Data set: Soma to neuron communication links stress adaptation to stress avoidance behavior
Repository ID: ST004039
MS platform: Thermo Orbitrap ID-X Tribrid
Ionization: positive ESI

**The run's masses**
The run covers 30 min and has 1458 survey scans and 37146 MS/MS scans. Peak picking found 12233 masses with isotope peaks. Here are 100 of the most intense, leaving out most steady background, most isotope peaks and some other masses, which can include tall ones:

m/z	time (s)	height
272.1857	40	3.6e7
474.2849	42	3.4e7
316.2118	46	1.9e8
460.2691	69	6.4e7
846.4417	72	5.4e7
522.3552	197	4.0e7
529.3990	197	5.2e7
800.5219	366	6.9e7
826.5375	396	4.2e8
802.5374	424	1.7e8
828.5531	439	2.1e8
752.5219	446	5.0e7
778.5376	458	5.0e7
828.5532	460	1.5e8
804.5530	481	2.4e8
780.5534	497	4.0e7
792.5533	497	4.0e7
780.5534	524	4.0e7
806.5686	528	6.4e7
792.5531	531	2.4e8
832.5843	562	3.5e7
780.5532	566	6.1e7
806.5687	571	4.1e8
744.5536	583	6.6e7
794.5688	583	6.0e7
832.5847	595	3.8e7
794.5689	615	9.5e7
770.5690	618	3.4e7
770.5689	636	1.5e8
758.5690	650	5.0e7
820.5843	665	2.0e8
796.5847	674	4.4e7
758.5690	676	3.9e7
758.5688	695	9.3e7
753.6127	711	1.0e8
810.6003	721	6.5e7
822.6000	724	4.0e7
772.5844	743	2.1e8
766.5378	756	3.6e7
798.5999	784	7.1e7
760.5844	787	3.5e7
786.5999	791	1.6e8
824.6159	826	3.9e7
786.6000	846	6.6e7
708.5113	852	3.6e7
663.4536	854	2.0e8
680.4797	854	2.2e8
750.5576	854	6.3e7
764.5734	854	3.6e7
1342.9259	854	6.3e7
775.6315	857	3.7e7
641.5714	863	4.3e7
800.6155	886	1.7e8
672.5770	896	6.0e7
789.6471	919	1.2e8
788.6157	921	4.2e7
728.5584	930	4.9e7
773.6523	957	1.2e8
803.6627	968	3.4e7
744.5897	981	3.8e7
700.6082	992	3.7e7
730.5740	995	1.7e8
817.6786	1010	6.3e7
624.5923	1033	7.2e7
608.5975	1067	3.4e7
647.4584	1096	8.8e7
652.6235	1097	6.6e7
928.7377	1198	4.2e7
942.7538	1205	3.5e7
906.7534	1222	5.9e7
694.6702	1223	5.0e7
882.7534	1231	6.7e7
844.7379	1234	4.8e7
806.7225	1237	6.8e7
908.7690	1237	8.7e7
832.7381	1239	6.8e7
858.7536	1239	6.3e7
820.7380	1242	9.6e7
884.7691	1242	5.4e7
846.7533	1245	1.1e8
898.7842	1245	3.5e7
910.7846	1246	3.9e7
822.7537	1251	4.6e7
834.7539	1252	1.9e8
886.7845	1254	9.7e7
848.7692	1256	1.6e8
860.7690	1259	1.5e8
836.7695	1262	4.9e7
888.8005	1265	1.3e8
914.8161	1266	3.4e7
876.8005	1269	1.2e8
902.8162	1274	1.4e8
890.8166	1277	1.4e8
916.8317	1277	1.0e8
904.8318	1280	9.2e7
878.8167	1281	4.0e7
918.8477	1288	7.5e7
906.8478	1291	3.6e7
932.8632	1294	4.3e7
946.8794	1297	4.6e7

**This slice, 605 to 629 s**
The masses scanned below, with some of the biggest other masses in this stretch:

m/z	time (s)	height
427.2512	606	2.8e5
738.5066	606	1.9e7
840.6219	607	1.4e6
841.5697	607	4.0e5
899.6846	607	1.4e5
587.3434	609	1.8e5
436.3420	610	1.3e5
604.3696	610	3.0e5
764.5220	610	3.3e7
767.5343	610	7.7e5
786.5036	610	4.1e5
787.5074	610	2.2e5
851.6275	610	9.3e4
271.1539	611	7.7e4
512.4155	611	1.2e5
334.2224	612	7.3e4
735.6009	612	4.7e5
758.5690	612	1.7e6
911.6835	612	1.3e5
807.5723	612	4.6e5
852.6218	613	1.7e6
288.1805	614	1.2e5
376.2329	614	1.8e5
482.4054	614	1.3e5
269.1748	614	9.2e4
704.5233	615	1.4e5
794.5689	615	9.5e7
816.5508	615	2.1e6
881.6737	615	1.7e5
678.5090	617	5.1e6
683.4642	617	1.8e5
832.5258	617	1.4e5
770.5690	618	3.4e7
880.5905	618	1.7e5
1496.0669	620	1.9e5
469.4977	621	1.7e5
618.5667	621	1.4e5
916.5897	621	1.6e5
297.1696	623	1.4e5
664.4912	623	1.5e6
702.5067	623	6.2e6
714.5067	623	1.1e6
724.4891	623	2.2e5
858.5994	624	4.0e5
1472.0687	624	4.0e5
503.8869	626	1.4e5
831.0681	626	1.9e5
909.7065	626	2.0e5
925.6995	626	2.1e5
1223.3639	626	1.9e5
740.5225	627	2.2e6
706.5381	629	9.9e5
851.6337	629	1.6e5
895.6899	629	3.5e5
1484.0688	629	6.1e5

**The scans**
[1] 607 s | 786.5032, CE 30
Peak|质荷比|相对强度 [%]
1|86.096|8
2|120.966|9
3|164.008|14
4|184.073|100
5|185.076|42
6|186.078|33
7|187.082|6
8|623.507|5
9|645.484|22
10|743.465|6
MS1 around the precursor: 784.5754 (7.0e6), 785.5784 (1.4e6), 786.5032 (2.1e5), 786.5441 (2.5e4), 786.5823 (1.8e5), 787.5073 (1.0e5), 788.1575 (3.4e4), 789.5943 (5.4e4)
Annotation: Tentative composition C43H74NNaO8P+.
Peak formulas, by exact mass: 86.096 = C5H12N+; 164.008 = C2H8NNaO4P+

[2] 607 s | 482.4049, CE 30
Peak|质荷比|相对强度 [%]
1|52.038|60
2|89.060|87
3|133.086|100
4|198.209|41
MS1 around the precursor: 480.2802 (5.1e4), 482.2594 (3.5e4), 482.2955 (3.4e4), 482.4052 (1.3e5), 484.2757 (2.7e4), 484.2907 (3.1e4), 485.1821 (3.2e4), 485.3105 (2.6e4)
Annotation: Ion C25H56NO7+, likely [M+NH4]+ of C25H52O7; structure open. This scan alone may not settle the call.
Structure candidates for C25H52O7 [M+NH4]+, most likely first: CCCCCCCCCCCCCOCCOCCOCCOCCOCCOCCO (0.34); other (0.66)

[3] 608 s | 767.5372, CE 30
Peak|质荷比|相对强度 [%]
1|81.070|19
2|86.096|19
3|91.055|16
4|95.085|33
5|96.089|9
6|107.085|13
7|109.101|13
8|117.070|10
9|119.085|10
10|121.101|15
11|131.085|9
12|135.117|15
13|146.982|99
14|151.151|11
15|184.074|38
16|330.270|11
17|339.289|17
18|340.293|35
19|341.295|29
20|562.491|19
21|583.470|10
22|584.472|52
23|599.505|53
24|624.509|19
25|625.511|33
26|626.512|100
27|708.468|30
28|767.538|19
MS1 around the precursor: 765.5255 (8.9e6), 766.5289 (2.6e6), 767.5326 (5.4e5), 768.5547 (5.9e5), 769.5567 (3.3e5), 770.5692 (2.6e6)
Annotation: Tentative composition C41H78NNaO8P+. The selected precursor is its M+1 isotope peak.

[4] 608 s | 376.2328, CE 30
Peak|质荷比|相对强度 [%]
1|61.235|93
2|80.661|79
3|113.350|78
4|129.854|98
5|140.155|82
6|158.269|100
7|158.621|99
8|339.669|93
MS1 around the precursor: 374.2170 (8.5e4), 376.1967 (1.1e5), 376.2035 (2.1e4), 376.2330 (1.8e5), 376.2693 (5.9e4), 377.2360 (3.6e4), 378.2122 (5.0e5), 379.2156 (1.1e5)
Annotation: Tentative composition C18H34NO7+. This scan alone may not settle the call. Much of the strong signal is not assigned to this ion. The spectrum may be mixed.

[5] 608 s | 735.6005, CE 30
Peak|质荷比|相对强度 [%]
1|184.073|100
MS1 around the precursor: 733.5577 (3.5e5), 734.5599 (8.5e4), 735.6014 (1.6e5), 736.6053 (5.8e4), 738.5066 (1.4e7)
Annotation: Tentative composition C40H84N2O7P+. Class: Glycerophospholipids.
Peak formulas, by exact mass: 184.073 = C5H15NO4P+

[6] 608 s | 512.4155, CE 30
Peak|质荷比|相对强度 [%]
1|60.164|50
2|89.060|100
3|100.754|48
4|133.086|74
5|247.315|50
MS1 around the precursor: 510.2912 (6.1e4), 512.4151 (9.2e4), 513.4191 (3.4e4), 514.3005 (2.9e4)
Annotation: Tentatively Dodecylheptaglycol, CCCCCCCCCCCCOCCOCCOCCOCCOCCOCCOCCO or a related isomer (C26H54O8, [M+NH4]+). Class: Organooxygen compounds.
Structure candidates for C26H54O8 [M+NH4]+, most likely first: Dodecylheptaglycol, CCCCCCCCCCCCOCCOCCOCCOCCOCCOCCOCCO (0.32); other (0.68)
Peak formulas, by exact mass: 89.060 = C4H9O2+; 133.086 = C6H13O3+

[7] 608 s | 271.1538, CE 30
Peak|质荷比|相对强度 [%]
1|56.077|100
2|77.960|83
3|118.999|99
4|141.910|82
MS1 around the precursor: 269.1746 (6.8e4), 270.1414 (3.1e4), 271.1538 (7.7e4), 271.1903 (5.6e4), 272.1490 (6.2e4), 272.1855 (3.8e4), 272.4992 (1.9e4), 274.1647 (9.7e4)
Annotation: Ion formula C14H23O5+; adduct and structure open. This ion alone may not settle the call. Much of the strong signal is not assigned to this ion.

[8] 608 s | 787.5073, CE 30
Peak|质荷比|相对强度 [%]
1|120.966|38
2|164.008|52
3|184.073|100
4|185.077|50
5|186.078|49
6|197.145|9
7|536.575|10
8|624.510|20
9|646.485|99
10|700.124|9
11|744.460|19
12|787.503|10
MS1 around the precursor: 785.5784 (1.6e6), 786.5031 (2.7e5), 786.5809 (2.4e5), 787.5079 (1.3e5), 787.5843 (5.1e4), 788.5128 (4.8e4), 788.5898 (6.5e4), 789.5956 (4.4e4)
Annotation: Ion formula C43H74NNaO8P+; adduct and structure open. The selected precursor is its M+1 isotope peak.

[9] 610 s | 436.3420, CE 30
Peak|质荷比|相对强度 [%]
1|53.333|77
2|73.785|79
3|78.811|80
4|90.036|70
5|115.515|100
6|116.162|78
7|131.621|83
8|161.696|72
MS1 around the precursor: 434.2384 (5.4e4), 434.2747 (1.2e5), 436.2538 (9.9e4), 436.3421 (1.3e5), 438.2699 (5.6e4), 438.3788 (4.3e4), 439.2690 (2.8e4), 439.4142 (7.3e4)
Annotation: Ion formula C26H46NO4+; adduct and structure open. This scan alone may not settle the call. Much of the strong signal is not assigned to this ion.

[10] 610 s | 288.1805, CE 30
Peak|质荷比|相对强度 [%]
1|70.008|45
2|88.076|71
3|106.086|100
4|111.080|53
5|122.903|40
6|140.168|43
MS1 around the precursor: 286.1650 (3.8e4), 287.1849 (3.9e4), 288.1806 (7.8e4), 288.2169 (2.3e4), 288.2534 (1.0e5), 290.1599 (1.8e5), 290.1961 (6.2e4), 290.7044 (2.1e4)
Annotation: Ion formula C14H26NO5+; adduct and structure open.
Structure candidates for C14H25NO5 [M+H]+, most likely first: O=C(O)CC1(CC(=O)N(CCO)CCO)CCCCC1 (0.15); other (0.85)
Peak formulas, by exact mass: 88.076 = C4H10NO+; 106.086 = C4H12NO2+; 111.080 = C7H11O+

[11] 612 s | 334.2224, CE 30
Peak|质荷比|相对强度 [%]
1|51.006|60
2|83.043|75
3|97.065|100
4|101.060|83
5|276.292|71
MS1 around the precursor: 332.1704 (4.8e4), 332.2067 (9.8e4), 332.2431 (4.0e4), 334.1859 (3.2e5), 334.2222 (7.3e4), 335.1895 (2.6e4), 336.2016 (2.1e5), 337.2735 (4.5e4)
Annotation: Tentative composition C16H32NO6+. This scan alone may not settle the call. Much of the strong signal is not assigned to this ion. The spectrum may be mixed.

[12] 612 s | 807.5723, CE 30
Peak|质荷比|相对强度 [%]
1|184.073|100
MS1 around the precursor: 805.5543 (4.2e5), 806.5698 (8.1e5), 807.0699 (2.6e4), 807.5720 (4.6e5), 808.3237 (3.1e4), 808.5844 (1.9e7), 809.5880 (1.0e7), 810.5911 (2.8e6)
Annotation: Probably PC 38:6, C46H80NO8P, as [M+H]+. The selected precursor is its M+1 isotope peak.

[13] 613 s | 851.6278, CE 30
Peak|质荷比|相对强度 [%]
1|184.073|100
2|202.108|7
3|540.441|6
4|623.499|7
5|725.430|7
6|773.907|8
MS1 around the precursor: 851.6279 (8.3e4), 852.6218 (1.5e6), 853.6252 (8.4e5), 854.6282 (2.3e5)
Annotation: Tentative composition C48H88N2O8P+.
Peak formulas, by exact mass: 184.073 = C5H15NO4P+; 540.441 = C35H58NO3+

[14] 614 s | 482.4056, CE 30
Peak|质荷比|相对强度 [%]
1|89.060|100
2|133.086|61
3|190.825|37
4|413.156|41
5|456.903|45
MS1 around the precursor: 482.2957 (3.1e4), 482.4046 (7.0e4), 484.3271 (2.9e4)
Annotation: Ion C25H56NO7+, likely [M+NH4]+ of C25H52O7; structure open. This scan alone may not settle the call.
Structure candidates for C25H52O7 [M+NH4]+, most likely first: CCCCCCCCCCCCCOCCOCCOCCOCCOCCOCCO (0.34); other (0.66)

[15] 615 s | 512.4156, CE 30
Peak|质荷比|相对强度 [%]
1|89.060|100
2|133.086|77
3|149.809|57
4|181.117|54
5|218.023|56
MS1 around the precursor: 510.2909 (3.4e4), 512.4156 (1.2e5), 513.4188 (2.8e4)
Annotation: Ion C26H58NO8+, likely [M+NH4]+ of C26H54O8; structure open.
Structure candidates for C26H54O8 [M+NH4]+, most likely first: Dodecylheptaglycol, CCCCCCCCCCCCOCCOCCOCCOCCOCCOCCOCCO (0.26); CCCCCCOCCOCCOCCOCCOCCOCCOCCOCCCCCC (0.10); CCCCCCCOCCOCCOCCOCCOCCOCCOCCOCCCCC (0.08); other (0.56)
Peak formulas, by exact mass: 89.060 = C4H9O2+; 133.086 = C6H13O3+

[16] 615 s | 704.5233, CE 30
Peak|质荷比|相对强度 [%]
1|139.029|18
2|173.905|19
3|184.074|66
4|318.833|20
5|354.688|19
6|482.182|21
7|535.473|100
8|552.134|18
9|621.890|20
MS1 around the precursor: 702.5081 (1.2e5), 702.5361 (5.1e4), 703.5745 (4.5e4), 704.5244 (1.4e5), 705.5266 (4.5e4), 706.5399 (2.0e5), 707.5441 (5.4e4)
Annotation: phosphatidylcholine; PC 30:1; C38H74NO8P; [M+H]+. Only the total of carbons and double bonds is known.

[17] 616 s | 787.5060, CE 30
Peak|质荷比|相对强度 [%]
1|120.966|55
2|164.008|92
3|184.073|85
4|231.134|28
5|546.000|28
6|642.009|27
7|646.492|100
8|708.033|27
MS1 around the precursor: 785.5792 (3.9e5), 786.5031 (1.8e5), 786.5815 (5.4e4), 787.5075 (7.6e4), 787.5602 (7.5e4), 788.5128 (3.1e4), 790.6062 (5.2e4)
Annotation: Tentative composition C43H74NNaO8P+. The selected precursor is its M+1 isotope peak.

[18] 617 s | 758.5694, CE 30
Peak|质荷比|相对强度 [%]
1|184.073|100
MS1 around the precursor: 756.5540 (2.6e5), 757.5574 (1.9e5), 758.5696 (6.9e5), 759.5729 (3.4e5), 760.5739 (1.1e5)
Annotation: PC 34:2, C42H80NO8P, [M+H]+; phosphatidylcholine by its class-specific fragments. Only the total of carbons and double bonds is known.
Peak formulas, by exact mass: 184.073 = C5H15NO4P+

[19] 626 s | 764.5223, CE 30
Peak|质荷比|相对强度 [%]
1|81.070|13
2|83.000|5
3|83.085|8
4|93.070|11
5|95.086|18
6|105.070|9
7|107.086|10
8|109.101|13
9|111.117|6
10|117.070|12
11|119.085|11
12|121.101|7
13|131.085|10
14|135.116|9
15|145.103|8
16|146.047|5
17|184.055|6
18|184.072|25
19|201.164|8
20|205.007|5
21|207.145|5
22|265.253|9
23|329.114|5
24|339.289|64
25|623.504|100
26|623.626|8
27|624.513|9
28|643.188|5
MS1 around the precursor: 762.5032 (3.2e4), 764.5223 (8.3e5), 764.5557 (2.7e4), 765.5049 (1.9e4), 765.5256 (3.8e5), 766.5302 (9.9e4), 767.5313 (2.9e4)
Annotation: Ion formula C43H75NO8P+; adduct and structure open.
Peak formulas, by exact mass: 81.070 = C6H9+; 83.085 = C6H11+; 93.070 = C7H9+; 95.086 = C7H11+; 105.070 = C8H9+; 107.086 = C8H11+; 109.101 = C8H13+; 111.117 = C8H15+; 117.070 = C9H9+; 119.085 = C9H11+; 121.101 = C9H13+; 131.085 = C10H11+; 135.116 = C10H15+; 184.072 = C5H15NO4P+; 201.164 = C15H21+; 329.114 = C15H22O6P+; 339.289 = C21H39O3+

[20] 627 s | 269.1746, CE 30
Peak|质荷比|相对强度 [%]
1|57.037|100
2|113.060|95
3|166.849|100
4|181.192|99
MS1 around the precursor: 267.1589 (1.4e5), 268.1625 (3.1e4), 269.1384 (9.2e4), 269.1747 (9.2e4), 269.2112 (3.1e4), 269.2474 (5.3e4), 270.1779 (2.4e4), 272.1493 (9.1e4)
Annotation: Tentative composition C15H25O4+. This scan alone may not settle the call. Much of the strong signal is not assigned to this ion. The spectrum may be mixed.

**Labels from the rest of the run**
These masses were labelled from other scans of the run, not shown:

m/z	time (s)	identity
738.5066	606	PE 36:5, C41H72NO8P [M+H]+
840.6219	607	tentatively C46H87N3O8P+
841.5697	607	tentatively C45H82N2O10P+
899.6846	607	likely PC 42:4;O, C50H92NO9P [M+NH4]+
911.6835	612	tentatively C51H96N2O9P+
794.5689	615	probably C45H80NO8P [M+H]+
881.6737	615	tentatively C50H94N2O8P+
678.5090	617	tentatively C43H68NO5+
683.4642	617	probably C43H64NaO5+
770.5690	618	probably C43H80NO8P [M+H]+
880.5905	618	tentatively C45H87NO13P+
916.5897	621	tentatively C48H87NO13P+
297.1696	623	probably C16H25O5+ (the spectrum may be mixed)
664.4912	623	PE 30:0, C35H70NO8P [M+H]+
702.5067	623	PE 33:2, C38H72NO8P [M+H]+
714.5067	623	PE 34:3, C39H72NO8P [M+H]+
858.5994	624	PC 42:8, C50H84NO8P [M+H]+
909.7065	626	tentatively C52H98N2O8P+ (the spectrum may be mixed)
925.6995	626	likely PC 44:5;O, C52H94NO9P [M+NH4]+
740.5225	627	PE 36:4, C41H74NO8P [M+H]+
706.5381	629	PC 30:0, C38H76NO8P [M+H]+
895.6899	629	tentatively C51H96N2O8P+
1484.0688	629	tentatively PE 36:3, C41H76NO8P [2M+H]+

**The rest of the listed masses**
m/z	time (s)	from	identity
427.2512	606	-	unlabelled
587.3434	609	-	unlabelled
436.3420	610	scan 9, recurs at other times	probably C26H46NO4+ (the spectrum may be mixed) (perhaps background, or a peak's tail)
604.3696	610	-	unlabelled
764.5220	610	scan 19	C43H75NO8P+
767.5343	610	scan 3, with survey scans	probably an isotope peak of 764.5220
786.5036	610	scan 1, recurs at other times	tentatively C43H74NNaO8P+ (perhaps background, or a peak's tail)
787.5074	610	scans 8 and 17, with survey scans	probably an isotope peak of 786.5036
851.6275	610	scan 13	tentatively C48H88N2O8P+
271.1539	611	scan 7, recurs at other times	probably C14H23O5+ (the spectrum may be mixed) (perhaps background, or a peak's tail)
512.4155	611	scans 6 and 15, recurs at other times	tentatively Dodecylheptaglycol or an isomer, C26H54O8 [M+NH4]+, usually a lab contaminant (perhaps background, or a peak's tail)
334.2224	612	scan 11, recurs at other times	tentatively C16H32NO6+ (the spectrum may be mixed) (perhaps background, or a peak's tail)
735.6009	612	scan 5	tentatively C40H84N2O7P+
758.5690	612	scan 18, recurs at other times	PC 34:2, C42H80NO8P [M+H]+ (perhaps background, or a peak's tail)
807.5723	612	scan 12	perhaps an isotope peak of C46H81NO8P+
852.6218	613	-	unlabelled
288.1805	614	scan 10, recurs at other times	C14H26NO5+ (perhaps background, or a peak's tail)
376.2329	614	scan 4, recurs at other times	tentatively C18H34NO7+ (the spectrum may be mixed) (perhaps background, or a peak's tail)
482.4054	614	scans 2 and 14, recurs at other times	probably C25H52O7 [M+NH4]+ (perhaps background, or a peak's tail)
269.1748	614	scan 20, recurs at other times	tentatively C15H25O4+ (the spectrum may be mixed) (perhaps background, or a peak's tail)
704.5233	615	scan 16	PC 30:1, C38H74NO8P [M+H]+
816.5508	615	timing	probably [M+Na]+ of the molecule that gives 794.5689 (C45H80NO8P)
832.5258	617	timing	probably [M+K]+ of the molecule that gives 794.5689 (C45H80NO8P)
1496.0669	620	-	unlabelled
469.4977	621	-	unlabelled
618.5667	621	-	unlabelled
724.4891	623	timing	probably [M+Na]+ of the molecule that gives 702.5067 (PE 33:2)
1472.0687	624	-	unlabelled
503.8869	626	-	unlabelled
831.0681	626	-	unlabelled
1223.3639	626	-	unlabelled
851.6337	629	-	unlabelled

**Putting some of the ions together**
- At 615 s, 3 masses probably come from one molecule, C45H80NO8P: 794.5689 [M+H]+, 816.5508 [M+Na]+ and 832.5258 [M+K]+.
- At 623 s, 2 masses probably come from one molecule, PE 33:2 (C38H72NO8P): 702.5067 [M+H]+ and 724.4891 [M+Na]+.